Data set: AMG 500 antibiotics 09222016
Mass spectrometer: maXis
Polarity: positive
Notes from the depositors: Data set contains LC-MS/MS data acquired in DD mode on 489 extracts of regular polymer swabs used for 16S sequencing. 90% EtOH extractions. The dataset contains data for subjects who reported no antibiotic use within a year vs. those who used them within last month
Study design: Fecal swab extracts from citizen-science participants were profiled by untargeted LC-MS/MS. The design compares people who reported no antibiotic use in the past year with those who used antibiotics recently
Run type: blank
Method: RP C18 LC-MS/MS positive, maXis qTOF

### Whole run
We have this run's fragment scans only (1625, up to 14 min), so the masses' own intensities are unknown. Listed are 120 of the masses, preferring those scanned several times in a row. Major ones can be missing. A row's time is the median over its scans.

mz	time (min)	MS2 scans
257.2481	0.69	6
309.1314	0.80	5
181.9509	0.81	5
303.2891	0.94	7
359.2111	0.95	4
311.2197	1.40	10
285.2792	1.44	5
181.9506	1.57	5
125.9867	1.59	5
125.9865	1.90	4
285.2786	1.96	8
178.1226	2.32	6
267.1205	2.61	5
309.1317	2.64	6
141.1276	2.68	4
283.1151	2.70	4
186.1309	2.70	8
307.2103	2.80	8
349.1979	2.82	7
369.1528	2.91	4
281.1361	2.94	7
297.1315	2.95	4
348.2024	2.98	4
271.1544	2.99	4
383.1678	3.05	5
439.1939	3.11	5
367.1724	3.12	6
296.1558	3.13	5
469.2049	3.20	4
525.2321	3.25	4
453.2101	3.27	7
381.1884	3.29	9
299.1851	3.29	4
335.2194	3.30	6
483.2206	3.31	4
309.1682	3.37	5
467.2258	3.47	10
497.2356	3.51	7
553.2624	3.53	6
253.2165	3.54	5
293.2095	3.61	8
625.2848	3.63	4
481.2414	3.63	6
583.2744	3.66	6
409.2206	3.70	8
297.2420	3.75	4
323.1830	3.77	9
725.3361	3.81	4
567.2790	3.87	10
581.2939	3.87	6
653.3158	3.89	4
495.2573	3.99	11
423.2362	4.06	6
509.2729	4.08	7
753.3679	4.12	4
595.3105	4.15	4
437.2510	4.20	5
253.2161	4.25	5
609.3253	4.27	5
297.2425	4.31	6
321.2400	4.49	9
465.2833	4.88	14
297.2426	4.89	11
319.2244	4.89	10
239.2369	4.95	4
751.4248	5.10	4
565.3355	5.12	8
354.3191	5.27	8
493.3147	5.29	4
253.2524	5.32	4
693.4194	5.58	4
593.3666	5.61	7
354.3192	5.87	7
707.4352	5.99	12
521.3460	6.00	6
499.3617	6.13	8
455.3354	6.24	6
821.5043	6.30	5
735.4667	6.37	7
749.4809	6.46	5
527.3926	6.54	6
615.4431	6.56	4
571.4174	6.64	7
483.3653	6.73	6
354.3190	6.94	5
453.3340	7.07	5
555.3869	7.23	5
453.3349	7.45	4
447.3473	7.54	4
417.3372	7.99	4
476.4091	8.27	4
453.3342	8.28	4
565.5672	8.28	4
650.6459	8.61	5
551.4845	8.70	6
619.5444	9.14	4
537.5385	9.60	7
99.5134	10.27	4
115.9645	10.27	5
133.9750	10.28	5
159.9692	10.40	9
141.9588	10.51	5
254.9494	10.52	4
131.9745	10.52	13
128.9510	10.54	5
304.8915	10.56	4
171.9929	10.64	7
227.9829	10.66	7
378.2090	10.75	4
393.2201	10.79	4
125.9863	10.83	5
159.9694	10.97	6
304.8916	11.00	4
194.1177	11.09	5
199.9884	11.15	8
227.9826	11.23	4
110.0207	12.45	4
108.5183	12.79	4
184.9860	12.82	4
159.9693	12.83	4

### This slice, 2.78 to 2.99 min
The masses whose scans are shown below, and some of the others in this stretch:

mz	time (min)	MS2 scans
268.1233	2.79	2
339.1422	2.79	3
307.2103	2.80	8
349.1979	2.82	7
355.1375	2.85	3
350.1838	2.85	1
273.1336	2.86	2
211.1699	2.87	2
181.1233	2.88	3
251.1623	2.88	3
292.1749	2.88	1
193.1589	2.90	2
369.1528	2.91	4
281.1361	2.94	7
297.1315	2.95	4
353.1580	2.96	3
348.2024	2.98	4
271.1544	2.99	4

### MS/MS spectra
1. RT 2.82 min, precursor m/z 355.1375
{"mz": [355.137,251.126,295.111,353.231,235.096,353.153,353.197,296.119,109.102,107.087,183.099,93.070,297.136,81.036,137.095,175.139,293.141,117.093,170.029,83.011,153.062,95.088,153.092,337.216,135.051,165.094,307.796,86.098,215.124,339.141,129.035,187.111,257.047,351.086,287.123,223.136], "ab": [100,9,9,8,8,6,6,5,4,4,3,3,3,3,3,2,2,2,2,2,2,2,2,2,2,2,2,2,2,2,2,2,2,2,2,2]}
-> By mass alone: 153.092 C9H13O2+, 93.070 C7H9+.

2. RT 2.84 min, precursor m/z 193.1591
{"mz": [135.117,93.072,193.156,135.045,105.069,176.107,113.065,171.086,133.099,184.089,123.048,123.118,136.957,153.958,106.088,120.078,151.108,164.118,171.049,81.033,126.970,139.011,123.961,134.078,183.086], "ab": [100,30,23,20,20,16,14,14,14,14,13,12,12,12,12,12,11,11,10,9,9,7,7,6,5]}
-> Likely formula C13H20O ([M+H]+, ion C13H21O+). Much of the strong signal is not assigned to this ion.

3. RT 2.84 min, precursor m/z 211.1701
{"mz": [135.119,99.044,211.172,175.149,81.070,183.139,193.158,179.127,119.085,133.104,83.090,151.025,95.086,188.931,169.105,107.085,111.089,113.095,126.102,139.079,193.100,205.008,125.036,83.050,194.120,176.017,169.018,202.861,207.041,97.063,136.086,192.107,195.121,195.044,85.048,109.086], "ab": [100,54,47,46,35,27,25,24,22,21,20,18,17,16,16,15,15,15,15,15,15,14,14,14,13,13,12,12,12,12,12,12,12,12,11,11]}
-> Ion formula probably C13H23O2+. Much of the strong signal is not assigned to this ion.

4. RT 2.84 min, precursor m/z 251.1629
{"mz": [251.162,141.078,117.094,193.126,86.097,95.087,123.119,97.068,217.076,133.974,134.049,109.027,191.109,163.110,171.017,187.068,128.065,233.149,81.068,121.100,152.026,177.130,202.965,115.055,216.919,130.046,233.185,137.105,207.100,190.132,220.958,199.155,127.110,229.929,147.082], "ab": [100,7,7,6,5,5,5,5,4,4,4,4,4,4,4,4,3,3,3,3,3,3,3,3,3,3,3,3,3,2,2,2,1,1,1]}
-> By mass alone: 86.097 C5H12N+. Possible markers: 86.097 (leucine or isoleucine immonium).

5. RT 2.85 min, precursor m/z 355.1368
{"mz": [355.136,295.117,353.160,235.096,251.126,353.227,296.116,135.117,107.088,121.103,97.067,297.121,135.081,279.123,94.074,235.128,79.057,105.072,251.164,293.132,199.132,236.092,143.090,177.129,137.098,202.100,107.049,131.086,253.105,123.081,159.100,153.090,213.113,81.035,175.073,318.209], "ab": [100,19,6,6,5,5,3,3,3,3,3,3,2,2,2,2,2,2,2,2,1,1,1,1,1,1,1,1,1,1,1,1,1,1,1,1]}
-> Ion formula probably C15H24NaO8+. Estimated probability 0.54.
Peak formulas, by exact mass: 107.049 = C7H7O+; 123.081 = C8H11O+; 131.086 = C10H11+; 135.081 = C9H11O+; 135.117 = C10H15+; 153.090 = C9H13O2+; 175.073 = C9H12NaO2+; 199.132 = C11H19O3+; 213.113 = C11H17O4+; 235.096 = C13H15O4+; 279.123 = C15H19O5+; 355.136 = precursor

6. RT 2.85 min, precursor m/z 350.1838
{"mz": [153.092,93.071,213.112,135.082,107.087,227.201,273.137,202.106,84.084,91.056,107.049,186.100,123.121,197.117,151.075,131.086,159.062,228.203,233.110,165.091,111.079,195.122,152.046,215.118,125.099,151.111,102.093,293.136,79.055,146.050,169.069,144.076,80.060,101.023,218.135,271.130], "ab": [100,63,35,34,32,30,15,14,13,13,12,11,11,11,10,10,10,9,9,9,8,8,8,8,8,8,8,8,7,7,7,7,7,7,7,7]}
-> By mass alone: 153.092 C9H13O2+, 144.076 C5H10N3O2+, 131.086 C10H11+, 101.023 C4H5O3+, 93.071 C7H9+, 79.055 C6H7+.

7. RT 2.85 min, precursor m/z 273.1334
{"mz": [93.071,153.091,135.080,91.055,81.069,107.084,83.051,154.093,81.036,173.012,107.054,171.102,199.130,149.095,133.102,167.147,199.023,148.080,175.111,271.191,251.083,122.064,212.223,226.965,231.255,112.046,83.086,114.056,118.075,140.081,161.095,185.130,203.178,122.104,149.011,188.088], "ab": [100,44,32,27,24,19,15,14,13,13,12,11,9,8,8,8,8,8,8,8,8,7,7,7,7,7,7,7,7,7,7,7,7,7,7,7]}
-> Ion formula probably C13H21O6+. Estimated probability 0.89.
Peak formulas, by exact mass: 81.069 = C6H9+; 83.086 = C6H11+; 93.071 = C7H9+; 133.102 = C10H13+; 135.080 = C9H11O+; 153.091 = C9H13O2+; 171.102 = C9H15O3+; 175.111 = C12H15O+

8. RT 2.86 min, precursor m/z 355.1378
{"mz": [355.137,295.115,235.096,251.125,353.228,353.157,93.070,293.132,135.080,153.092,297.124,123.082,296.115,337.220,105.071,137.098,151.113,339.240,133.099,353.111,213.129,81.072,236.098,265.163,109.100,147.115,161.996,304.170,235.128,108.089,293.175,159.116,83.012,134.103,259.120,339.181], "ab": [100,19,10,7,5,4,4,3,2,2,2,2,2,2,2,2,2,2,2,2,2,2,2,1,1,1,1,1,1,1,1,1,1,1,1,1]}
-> Neutral losses: C2H4O2 to 295.115. By mass alone: 93.070 C7H9+, 83.012 C4H3O2+.

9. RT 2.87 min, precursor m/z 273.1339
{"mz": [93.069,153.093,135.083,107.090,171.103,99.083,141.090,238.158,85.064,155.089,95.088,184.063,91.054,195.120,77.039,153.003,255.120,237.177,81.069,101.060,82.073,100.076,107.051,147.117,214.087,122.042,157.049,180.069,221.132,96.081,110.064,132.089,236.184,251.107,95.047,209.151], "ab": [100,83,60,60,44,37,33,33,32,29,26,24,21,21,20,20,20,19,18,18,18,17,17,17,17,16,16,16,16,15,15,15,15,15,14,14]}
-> Ion formula probably C13H21O6+. Much of the strong signal is not assigned to this ion.

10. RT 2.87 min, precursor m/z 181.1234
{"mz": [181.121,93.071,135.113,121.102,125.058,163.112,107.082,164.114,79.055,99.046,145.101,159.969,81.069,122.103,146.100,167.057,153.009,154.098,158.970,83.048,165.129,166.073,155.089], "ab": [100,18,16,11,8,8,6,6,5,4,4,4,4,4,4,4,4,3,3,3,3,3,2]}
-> Neutral losses: H2O to 163.112, 2 H2O to 145.101, C2H4O2 to 121.102. By mass alone: 163.112 C11H15O+, 93.071 C7H9+, 79.055 C6H7+.

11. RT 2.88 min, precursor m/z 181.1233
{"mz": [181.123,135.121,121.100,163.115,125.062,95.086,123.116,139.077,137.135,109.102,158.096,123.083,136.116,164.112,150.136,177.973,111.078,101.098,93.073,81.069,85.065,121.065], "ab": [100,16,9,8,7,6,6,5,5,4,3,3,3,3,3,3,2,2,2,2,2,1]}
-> Likely formula C11H16O2 ([M+H]+, ion C11H17O2+).

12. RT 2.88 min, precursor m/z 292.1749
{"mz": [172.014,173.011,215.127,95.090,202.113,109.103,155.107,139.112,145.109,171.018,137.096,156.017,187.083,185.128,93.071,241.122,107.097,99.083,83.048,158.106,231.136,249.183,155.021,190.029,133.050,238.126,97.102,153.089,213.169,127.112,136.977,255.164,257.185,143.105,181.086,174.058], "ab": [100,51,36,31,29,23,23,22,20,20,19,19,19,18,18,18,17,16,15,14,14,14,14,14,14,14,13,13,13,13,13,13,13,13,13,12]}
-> Ion formula probably C13H26NO6+. Another ion of the same compound would help confirm this. Much of the strong signal is not assigned to this ion.

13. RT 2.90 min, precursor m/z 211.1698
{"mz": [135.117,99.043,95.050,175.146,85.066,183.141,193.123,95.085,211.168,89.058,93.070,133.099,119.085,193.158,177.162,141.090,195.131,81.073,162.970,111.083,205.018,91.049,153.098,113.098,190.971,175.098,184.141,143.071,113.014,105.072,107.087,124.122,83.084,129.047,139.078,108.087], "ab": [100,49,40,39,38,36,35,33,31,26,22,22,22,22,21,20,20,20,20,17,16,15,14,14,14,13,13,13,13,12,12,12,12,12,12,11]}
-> Ion formula C13H23O2+; adduct and structure open.

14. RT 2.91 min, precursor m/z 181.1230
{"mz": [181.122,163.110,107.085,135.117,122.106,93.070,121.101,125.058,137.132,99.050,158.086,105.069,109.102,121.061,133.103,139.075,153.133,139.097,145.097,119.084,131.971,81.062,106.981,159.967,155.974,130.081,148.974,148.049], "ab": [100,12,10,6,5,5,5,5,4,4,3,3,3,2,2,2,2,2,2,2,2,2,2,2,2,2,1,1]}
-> Likely formula C11H16O2 ([M+H]+, ion C11H17O2+).

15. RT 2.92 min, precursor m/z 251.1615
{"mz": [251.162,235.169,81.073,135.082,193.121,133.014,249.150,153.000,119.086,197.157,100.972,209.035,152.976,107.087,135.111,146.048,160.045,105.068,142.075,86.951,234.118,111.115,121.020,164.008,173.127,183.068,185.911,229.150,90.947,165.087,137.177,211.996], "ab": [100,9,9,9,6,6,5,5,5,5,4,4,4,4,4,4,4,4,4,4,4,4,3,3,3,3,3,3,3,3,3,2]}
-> Ion formula probably C13H24NaO3+.

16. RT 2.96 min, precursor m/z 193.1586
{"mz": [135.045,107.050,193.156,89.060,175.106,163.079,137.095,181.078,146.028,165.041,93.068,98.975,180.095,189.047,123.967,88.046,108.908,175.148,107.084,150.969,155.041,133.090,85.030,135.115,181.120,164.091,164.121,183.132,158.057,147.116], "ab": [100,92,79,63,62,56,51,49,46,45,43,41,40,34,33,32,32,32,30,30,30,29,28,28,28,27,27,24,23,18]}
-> Neutral losses: H2O to 175.148, C2H6O to 147.116, C4H8 to 137.095. By mass alone: 147.116 C11H15+.

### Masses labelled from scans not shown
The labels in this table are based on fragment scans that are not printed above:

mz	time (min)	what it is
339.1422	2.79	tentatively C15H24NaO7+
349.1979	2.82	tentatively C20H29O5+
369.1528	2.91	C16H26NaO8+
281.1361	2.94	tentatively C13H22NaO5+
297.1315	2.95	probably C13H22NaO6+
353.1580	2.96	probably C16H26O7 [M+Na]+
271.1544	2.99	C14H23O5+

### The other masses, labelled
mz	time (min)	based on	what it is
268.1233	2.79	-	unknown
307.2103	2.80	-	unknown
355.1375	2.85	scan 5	tentatively C15H24NaO8+
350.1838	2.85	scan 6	unknown
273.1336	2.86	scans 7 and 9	tentatively C13H21O6+
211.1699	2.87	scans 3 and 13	tentatively C13H23O2+ (the spectrum may be mixed)
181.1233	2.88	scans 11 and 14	probably C11H16O2 [M+H]+
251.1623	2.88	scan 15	tentatively C13H24NaO3+
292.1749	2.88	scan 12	tentatively C13H26NO6+ (the spectrum may be mixed)
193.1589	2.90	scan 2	probably C13H20O [M+H]+ (the spectrum may be mixed)
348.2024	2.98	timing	probably [M+NH4]+ of the molecule that gives 353.1580 (C16H26O7)

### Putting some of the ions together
- At 2.96 min, 2 masses probably come from one molecule, C16H26O7: 353.1580 [M+Na]+ and 348.2024 [M+NH4]+.